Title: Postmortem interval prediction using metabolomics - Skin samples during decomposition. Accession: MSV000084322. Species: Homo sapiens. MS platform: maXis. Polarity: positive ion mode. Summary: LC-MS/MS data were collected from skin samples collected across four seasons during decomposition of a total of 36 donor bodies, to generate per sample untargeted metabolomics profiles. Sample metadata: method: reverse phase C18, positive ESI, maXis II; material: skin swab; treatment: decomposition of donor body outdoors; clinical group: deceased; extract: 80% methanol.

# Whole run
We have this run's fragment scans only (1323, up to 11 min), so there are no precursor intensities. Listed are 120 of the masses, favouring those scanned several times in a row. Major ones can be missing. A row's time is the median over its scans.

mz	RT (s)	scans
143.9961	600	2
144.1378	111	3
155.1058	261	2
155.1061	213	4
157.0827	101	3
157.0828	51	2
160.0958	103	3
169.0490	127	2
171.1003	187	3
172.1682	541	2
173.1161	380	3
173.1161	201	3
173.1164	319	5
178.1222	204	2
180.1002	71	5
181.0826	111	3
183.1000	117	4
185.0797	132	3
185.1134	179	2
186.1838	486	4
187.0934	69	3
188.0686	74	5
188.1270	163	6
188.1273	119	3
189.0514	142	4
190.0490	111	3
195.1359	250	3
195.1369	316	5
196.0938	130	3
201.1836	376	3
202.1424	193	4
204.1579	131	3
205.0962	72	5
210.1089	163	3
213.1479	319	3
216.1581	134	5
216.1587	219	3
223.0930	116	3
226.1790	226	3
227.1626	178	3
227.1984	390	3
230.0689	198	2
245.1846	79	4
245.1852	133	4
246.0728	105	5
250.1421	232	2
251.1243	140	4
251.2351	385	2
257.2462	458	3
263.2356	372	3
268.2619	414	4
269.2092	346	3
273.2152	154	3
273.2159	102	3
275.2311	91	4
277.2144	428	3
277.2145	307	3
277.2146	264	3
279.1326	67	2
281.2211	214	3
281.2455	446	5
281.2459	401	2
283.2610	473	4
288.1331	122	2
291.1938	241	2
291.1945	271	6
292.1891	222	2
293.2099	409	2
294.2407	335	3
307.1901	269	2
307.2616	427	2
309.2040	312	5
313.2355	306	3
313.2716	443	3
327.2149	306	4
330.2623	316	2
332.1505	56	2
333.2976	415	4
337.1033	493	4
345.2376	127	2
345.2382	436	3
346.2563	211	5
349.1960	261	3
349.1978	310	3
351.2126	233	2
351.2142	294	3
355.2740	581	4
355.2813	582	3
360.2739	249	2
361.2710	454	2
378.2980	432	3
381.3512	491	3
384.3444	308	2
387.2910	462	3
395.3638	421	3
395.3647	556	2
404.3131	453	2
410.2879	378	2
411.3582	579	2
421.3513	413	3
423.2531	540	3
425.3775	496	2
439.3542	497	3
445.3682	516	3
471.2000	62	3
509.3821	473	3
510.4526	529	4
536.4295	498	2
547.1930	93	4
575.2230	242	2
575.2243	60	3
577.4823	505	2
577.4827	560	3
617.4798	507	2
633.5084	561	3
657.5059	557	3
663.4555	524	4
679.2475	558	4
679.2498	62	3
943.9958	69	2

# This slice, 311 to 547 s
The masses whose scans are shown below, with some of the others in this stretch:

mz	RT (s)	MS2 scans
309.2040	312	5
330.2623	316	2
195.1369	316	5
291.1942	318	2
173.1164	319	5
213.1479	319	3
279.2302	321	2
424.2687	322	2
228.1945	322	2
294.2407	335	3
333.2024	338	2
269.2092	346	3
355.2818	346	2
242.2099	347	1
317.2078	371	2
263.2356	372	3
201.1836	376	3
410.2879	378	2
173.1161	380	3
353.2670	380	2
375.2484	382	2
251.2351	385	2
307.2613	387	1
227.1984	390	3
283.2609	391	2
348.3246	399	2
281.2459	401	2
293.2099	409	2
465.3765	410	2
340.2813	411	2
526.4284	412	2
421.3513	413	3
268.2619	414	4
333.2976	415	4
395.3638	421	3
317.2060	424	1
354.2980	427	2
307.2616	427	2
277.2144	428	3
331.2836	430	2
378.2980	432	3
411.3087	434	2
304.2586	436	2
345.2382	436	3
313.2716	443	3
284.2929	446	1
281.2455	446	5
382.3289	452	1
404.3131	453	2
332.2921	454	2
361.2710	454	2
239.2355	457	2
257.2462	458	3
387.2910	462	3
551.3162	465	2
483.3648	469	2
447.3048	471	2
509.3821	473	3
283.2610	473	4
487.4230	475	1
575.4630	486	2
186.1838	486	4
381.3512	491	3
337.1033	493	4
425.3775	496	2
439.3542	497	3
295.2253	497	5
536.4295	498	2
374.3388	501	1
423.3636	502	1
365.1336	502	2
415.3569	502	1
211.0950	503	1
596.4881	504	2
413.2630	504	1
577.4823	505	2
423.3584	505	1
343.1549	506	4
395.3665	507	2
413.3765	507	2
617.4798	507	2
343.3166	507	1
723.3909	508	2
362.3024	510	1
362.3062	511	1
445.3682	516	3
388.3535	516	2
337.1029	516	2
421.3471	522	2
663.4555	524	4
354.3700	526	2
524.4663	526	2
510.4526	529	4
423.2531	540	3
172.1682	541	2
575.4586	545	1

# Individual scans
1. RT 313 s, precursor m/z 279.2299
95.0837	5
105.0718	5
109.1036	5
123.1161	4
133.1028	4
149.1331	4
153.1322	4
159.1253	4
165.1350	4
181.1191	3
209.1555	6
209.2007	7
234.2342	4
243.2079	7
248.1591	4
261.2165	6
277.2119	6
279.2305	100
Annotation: Composition C18H31O2+; not identified further. This scan alone may not settle the call.

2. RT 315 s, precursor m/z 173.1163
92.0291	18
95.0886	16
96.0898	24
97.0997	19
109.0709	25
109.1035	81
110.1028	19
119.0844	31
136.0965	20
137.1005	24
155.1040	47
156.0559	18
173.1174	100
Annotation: Ion formula probably C9H17O3+.

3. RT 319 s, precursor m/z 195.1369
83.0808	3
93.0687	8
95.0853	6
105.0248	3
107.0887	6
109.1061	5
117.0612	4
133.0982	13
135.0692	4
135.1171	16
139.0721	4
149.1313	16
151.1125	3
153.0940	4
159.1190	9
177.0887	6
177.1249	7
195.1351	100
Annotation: Precursor loses CH2O2 to 149.1313, C2H4O2 to 135.1171. No confident formula. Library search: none.

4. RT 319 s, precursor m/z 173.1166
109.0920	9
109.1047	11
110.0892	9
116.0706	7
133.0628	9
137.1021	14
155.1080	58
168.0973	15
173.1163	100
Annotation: Composition C9H17O3+; not identified further. This scan alone may not settle the call.

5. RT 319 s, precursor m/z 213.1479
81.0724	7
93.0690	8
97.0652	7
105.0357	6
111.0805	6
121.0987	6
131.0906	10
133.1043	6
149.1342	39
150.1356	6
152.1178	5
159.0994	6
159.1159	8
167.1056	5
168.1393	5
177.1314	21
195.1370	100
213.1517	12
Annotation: C12H21O3+; most likely C12H20O3 as [M+H]+. No structure assigned.
Fragment ions:
- 93.0690 = C7H9+ (C5H12O3 lost)
- 97.0652 = C6H9O+ (C6H12O2 lost)
- 111.0805 = C7H11O+ (C5H10O2 lost)
- 149.1342 = C11H17+ (CH2O2 + H2O lost)
- 159.1159 = C12H15+ (3 H2O lost)
- 167.1056 = C10H15O2+ (C2H6O lost)
- 195.1370 = C12H19O2+ (H2O lost)

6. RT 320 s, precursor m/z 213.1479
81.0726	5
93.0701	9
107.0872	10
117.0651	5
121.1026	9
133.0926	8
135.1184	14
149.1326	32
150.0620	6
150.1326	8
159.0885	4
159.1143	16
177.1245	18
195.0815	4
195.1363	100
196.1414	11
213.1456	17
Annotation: C12H21O3+; most likely C12H20O3 as [M+H]+. No structure assigned. This scan alone may not settle the call.
Fragment ions:
- 93.0701 = C7H9+ (C5H12O3 lost)
- 107.0872 = C8H11+ (C4H10O3 lost)
- 121.1026 = C9H13+ (C3H8O3 lost)
- 135.1184 = C10H15+ (C2H6O3 lost)
- 149.1326 = C11H17+ (CH2O2 + H2O lost)
- 195.1363 = C12H19O2+ (H2O lost)

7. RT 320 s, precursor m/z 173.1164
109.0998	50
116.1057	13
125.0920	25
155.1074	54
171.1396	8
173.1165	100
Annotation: C9H17O3+; most likely C9H16O3 as [M+H]+. No structure assigned.
Structure candidates for C9H16O3 [M+H]+, most likely first:
- FA 9:1+1O, O=CCCCCCCCC(=O)O 0.09
- CC12CCC(O1)C(C)(CO)CO2 0.06
- 4-oxononanoic acid, CCCCCC(=O)CCC(=O)O 0.06
- none of these 0.79
Fragment ions:
- 109.0998 = C8H13+ (CH2O2 + H2O lost)
- 155.1074 = C9H15O2+ (H2O lost)
- 173.1165 = C9H17O3+ precursor

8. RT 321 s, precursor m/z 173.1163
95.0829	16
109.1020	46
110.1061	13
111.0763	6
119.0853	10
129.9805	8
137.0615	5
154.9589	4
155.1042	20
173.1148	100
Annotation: Precursor loses 3 H2O to 119.0853, CH2O2 + H2O to 109.1020. By mass alone: 109.1020 C8H13+. No confident formula. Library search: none.

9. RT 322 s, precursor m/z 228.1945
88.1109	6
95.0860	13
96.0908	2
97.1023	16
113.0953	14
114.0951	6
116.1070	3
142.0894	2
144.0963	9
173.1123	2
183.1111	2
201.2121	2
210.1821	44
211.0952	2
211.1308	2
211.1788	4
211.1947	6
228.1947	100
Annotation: C13H26NO2+; most likely C13H25NO2 as [M+H]+. No structure assigned.

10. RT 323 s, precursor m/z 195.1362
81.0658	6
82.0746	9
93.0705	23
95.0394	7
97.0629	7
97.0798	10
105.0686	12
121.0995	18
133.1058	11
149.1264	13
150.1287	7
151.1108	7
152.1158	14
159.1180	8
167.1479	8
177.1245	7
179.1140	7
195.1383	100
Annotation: Elutes with scan 5, and the two masses fit one molecule, C12H20O3, as [M+H]+ there and [M+H-H2O]+ here. The ion is then C12H19O2+.

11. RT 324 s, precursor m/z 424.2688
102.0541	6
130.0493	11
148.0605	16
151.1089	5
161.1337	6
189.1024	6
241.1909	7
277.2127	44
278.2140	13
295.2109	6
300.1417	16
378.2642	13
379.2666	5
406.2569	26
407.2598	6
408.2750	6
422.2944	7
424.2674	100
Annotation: Ion formula probably C23H38NO6+.
Fragment ions:
- 102.0541 = C4H8NO2+
- 130.0493 = C5H8NO3+
- 148.0605 = C5H10NO4+
- 161.1337 = C12H17+
- 295.2109 = C14H31O6+ (C9H7N lost)
- 300.1417 = C14H22NO6+ (C9H16 lost)
- 378.2642 = C22H36NO4+ (CH2O2 lost)
- 406.2569 = C23H36NO5+ (H2O lost)
- 424.2674 = C23H38NO6+ precursor

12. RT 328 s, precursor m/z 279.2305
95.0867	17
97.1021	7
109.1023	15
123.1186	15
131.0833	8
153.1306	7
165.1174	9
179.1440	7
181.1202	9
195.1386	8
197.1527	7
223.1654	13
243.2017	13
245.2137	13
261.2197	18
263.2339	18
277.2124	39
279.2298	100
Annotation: Ion formula probably C18H31O2+.

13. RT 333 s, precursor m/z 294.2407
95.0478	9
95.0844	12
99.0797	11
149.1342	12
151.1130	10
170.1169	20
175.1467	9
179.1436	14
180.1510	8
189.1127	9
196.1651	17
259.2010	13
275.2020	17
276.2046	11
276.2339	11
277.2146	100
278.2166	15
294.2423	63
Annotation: Composition C18H32NO2+; not identified further.
Structure candidates for C18H28O2 [M+NH4]+, most likely first:
- 19 norandrosterone, CC12CCC3C4CCC(O)CC4CCC3C1CCC2=O 0.08
- CC12CCC(O)CC1CCC1C3CC(=O)CC3CCC12 0.03
- none of these 0.89
Fragment ions:
- 95.0478 = C6H7O+ (C12H25NO lost)
- 95.0844 = C7H11+ (C11H21NO2 lost)
- 99.0797 = C6H11O+ (C12H21NO lost)
- 149.1342 = C11H17+ (C7H15NO2 lost)
- 151.1130 = C10H15O+ (C8H17NO lost)
- 170.1169 = C9H16NO2+ (C9H16 lost)
- 175.1467 = C13H19+ (C5H13NO2 lost)
- 179.1436 = C12H19O+ (C6H13NO lost)
- 276.2339 = C18H30NO+ (H2O lost)
- 277.2146 = C18H29O2+ (NH3 lost)
- 294.2423 = C18H32NO2+ precursor

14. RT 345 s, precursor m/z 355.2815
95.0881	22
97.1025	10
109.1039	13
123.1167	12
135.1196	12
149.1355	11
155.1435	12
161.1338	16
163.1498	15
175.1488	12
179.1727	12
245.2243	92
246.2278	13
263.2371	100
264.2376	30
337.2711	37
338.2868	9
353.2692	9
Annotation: Composition C21H39O4+; not identified further.
Fragment ions:
- 97.1025 = C7H13+
- 123.1167 = C9H15+
- 155.1435 = C10H19O+
- 161.1338 = C12H17+
- 163.1498 = C12H19+ (C9H20O4 lost)
- 175.1488 = C13H19+
- 245.2243 = C18H29+
- 263.2371 = C18H31O+ (C3H8O3 lost)
- 337.2711 = C21H37O3+ (H2O lost)

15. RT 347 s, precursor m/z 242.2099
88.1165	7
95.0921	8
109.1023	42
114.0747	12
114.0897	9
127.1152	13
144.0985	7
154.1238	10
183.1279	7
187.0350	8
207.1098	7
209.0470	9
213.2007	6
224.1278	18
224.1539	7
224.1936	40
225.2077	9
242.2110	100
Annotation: Ion formula probably C14H28NO2+.

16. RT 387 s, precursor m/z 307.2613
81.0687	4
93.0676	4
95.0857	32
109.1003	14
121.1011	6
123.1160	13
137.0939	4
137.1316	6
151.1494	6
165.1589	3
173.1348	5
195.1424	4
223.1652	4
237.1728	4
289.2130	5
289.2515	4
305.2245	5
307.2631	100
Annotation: Composition C20H35O2+; not identified further.
Fragment ions:
- 81.0687 = C6H9+
- 95.0857 = C7H11+
- 109.1003 = C8H13+ (C12H22O2 lost)
- 121.1011 = C9H13+ (C11H22O2 lost)
- 123.1160 = C9H15+ (C11H20O2 lost)
- 137.1316 = C10H17+ (C10H18O2 lost)
- 151.1494 = C11H19+ (C9H16O2 lost)
- 289.2515 = C20H33O+ (H2O lost)
- 307.2631 = C20H35O2+ precursor

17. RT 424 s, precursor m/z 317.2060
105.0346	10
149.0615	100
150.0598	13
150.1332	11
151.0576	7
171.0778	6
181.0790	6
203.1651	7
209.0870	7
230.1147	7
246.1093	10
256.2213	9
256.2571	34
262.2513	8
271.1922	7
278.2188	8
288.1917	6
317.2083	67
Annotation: Composition C18H30NaO3+; not identified further. Another ion of the same compound would help confirm this.
Fragment ions:
- 105.0346 = C7H5O+
- 149.0615 = C9H9O2+
- 171.0778 = C10H12NaO+ (C8H18O2 lost)
- 203.1651 = C11H23O3+ (C7H7Na lost)
- 317.2083 = C18H30NaO3+ precursor

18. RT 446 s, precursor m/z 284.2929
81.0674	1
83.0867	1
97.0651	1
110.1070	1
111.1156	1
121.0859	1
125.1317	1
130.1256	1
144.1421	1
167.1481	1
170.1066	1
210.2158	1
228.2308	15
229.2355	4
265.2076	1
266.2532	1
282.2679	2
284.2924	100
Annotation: C18H38NO+; most likely C18H37NO as [M+H]+. No structure assigned.
Structure candidates for C18H37NO [M+H]+, most likely first:
- N-butyltetradecanamide, CCCCCCCCCCCCCC(=O)NCCCC 0.38
- none of these 0.62
Fragment ions:
- 83.0867 = C6H11+
- 97.0651 = C6H9O+
- 111.1156 = C8H15+ (C10H23NO lost)
- 125.1317 = C9H17+ (C9H21NO lost)
- 228.2308 = C14H30NO+ (C4H8 lost)
- 284.2924 = C18H38NO+ precursor

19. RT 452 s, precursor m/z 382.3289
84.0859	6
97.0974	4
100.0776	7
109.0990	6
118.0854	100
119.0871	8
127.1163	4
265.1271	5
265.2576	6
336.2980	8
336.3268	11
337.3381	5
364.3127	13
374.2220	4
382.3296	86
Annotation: C23H44NO3+; most likely C23H43NO3 as [M+H]+. No structure assigned. Class: Carboxylic acids and derivatives.
Fragment ions:
- 118.0854 = C5H12NO2+
- 336.3268 = C22H42NO+ (CH2O2 lost)
- 382.3296 = C23H44NO3+ precursor

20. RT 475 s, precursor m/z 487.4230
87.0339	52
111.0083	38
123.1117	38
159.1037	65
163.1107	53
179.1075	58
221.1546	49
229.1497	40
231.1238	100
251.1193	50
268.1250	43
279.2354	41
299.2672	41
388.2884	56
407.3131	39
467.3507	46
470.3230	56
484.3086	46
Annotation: By mass alone: 111.0083 C5H3O3+. Formula candidates: C31H55N2O2+ 0.10. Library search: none.

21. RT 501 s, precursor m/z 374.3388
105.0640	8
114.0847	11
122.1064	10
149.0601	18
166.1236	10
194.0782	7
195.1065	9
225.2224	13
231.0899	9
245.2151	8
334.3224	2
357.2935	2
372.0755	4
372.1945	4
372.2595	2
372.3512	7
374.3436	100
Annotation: Ion formula probably C25H44NO+. This scan alone may not settle the call.

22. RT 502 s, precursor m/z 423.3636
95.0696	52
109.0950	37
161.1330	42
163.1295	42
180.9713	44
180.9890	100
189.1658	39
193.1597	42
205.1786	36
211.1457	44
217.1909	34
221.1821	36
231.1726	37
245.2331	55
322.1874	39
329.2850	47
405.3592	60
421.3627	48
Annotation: Ion formula probably C30H47O+. This scan alone may not settle the call. Much of the strong signal is not assigned to this ion.

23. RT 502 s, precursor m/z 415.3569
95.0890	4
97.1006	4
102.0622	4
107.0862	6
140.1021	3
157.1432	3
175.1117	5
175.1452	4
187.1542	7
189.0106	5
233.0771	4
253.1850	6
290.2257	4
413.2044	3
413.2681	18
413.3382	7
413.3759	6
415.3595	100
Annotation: Ion formula probably C28H47O2+. This scan alone may not settle the call.

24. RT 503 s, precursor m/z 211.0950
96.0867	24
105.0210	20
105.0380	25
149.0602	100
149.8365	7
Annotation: Tentatively 2-(2-Hydroxyethoxy)ethyl benzoate, O=C(OCCOCCO)c1ccccc1 (C11H14O4, [M+H]+).
Structure candidates for C11H14O4 [M+H]+, most likely first:
- 2-(2-Hydroxyethoxy)ethyl benzoate, O=C(OCCOCCO)c1ccccc1 0.52
- none of these 0.48
Fragment ions:
- 149.0602 = C9H9O2+ (C2H6O2 lost)

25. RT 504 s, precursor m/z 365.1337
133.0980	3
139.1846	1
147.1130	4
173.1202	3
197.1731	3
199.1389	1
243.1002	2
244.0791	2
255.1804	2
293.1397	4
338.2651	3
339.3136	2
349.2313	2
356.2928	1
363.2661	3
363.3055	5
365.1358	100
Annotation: Ion formula probably C20H22NaO5+. Another ion of the same compound would help confirm this.

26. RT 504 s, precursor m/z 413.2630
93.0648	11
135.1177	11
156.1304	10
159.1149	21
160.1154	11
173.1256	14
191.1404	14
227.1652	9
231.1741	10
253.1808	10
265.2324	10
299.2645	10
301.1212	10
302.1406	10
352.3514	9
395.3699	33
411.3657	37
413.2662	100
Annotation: Ion formula probably C24H38NaO4+. This scan alone may not settle the call.

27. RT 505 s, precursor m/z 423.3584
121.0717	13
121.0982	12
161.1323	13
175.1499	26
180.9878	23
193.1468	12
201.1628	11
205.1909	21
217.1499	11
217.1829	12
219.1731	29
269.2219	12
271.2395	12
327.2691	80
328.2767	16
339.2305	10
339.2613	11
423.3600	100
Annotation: C30H47O+; most likely C30H46O as [M+H]+. No structure assigned. This scan alone may not settle the call.
Fragment ions:
- 161.1323 = C12H17+
- 175.1499 = C13H19+
- 201.1628 = C15H21+
- 219.1731 = C15H23O+
- 271.2395 = C20H31+ (C10H16O lost)
- 327.2691 = C23H35O+ (C7H12 lost)
- 423.3600 = C30H47O+ precursor

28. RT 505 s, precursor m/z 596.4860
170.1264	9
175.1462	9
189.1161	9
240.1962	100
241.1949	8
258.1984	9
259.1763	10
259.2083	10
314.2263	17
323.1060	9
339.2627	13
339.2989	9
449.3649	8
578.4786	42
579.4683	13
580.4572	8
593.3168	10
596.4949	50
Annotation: Ion formula probably C35H66NO6+.
Fragment ions:
- 240.1962 = C14H26NO2+
- 241.1949 = C18H25+
- 259.2083 = C18H27O+
- 449.3649 = C28H49O4+ (C7H17NO2 lost)
- 578.4786 = C35H64NO5+ (H2O lost)
- 579.4683 = C35H63O6+ (NH3 lost)
- 580.4572 = C34H62NO6+ (CH4 lost)
- 596.4949 = C35H66NO6+ precursor

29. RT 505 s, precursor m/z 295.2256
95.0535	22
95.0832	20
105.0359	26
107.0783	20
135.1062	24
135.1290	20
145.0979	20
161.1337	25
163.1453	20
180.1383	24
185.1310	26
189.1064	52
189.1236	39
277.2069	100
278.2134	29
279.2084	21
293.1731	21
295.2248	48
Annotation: Composition C18H31O3+; not identified further. This scan alone may not settle the call. Much of the strong signal is not assigned to this ion.

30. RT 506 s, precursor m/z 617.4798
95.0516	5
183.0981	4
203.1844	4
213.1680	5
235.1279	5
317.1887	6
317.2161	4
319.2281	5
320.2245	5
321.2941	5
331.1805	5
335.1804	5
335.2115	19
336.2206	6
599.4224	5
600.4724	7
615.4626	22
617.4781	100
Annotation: Ion formula probably C38H65O6+. This scan alone may not settle the call.

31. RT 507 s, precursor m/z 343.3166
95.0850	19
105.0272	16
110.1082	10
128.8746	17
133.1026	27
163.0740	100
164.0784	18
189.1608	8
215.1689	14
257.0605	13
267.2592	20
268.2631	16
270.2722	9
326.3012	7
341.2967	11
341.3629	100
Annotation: Composition C21H43O3+; not identified further. This scan alone may not settle the call. Much of the strong signal is not assigned to this ion.

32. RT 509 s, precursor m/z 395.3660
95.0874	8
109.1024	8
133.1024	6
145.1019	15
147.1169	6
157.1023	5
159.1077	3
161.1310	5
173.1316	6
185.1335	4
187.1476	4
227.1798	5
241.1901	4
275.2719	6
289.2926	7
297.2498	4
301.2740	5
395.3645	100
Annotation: Ion formula probably C29H47+.
Structure candidates, most likely first:
- Ikshusterol, CCC(CCC(C)C1CCC2C3C(O)C=C4CC(O)CCC4(C)C3CCC12C)C(C)C as [M+H-2H2O]+ 0.20
- C=CC1CC(C)CC(=CCC2CCCC3(C)C(C(C)C=CC(C)C)CCC23)C1=C as [M+H]+ 0.04
- none of these 0.76
Fragment ions:
- 109.1024 = C8H13+
- 133.1024 = C10H13+
- 145.1019 = C11H13+
- 147.1169 = C11H15+
- 157.1023 = C12H13+
- 161.1310 = C12H17+
- 173.1316 = C13H17+
- 185.1335 = C14H17+
- 187.1476 = C14H19+
- 227.1798 = C17H23+ (C12H24 lost)
- 275.2719 = C20H35+ (C9H12 lost)
- 395.3645 = C29H47+ precursor

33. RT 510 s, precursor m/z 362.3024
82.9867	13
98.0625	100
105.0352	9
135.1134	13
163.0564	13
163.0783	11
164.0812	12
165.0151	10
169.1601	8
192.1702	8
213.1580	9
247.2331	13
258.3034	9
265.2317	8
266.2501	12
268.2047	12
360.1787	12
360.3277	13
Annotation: Ion formula probably C23H40NO2+. This scan alone may not settle the call. Much of the strong signal is not assigned to this ion.

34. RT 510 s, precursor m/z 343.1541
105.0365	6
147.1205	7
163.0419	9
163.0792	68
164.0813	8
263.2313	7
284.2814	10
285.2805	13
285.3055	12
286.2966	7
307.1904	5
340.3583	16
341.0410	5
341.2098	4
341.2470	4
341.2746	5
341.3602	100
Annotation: Composition C20H23O5+; not identified further. This scan alone may not settle the call. Much of the strong signal is not assigned to this ion.

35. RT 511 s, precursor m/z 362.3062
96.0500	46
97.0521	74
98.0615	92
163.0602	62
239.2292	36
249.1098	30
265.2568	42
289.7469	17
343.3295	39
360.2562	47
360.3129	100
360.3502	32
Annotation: Ion formula probably C23H40NO2+. This scan alone may not settle the call.

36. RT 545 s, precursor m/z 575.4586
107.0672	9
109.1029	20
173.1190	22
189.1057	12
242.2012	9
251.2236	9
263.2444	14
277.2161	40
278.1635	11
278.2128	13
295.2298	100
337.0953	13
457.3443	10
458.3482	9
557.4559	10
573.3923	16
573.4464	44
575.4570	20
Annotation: By mass alone: 109.1029 C8H13+. No confident formula. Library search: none.

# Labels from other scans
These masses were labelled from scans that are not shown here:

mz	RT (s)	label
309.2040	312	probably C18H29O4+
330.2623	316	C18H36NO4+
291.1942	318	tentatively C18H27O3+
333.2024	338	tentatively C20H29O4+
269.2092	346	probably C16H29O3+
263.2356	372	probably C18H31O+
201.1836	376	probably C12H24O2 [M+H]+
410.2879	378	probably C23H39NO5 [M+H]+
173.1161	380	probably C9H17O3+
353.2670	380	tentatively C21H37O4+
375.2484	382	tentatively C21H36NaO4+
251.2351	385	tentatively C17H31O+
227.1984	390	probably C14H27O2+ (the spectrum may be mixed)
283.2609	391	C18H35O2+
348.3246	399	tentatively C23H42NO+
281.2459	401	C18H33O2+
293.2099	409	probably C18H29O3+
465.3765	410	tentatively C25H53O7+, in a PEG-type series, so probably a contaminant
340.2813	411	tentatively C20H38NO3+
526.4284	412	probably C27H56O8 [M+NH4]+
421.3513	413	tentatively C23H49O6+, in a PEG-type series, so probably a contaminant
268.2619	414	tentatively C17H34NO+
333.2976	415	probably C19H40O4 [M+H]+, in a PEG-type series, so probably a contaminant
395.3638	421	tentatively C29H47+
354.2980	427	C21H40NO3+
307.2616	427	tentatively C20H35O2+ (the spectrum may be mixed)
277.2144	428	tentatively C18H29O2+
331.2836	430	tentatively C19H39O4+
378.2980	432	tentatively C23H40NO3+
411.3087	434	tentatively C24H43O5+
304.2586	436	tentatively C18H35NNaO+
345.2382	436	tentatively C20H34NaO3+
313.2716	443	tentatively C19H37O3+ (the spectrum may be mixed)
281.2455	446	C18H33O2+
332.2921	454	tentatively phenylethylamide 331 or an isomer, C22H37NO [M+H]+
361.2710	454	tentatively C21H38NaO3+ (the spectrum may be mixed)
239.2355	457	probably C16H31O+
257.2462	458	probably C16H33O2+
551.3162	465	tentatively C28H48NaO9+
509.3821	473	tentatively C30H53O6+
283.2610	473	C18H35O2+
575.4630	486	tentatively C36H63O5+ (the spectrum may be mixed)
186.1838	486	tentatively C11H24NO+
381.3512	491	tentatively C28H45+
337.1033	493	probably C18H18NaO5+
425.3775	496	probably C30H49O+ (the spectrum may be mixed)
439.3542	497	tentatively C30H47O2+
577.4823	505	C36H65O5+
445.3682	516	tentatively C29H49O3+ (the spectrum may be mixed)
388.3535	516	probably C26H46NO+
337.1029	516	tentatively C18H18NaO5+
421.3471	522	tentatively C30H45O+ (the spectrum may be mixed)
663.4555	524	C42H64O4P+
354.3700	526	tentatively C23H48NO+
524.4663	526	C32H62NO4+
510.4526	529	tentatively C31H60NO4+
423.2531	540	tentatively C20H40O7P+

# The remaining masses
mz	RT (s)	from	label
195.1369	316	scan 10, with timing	probably [M+H-H2O]+ of the molecule that gives 213.1479 (C12H20O3)
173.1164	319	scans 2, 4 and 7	probably C9H16O3 [M+H]+
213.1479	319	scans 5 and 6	probably C12H20O3 [M+H]+
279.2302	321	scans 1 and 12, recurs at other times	probably C18H31O2+ (perhaps background, or a peak's tail)
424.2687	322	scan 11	tentatively C23H38NO6+
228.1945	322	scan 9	probably C13H25NO2 [M+H]+
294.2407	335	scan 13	C18H32NO2+
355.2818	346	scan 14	C21H39O4+
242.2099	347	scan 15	tentatively C14H28NO2+
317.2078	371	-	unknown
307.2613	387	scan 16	C20H35O2+
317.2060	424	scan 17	probably C18H30NaO3+
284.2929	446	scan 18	probably C18H37NO [M+H]+
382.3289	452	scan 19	probably C23H43NO3 [M+H]+
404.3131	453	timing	probably [M+Na]+ of the molecule that gives 382.3289 (C23H43NO3)
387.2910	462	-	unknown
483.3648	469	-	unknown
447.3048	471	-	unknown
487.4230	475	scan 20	unknown
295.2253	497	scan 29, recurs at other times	probably C18H31O3+ (the spectrum may be mixed) (perhaps background, or a peak's tail)
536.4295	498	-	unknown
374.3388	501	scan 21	tentatively C25H44NO+
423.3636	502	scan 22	tentatively C30H47O+ (the spectrum may be mixed)
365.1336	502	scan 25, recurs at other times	tentatively C20H22NaO5+ (perhaps background, or a peak's tail)
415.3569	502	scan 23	tentatively C28H47O2+
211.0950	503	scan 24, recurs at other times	tentatively 2-(2-Hydroxyethoxy)ethyl benzoate, C11H14O4 [M+H]+, usually a lab contaminant (perhaps background, or a peak's tail)
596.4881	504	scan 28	tentatively C35H66NO6+
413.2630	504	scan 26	tentatively C24H38NaO4+
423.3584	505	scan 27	probably C30H46O [M+H]+
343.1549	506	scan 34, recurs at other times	probably C20H23O5+ (the spectrum may be mixed) (perhaps background, or a peak's tail)
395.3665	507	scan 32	tentatively C29H47+
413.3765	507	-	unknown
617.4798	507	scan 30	tentatively C38H65O6+
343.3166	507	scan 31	probably C21H43O3+ (the spectrum may be mixed)
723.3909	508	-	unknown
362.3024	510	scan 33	tentatively C23H40NO2+ (the spectrum may be mixed)
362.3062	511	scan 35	tentatively C23H40NO2+
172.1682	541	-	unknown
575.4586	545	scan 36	unknown

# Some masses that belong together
- At 319 s, 2 masses probably come from one molecule, C12H20O3: 213.1479 [M+H]+ and 195.1369 [M+H-H2O]+.
- At 452 s, 2 masses probably come from one molecule, C23H43NO3: 382.3289 [M+H]+ and 404.3131 [M+Na]+.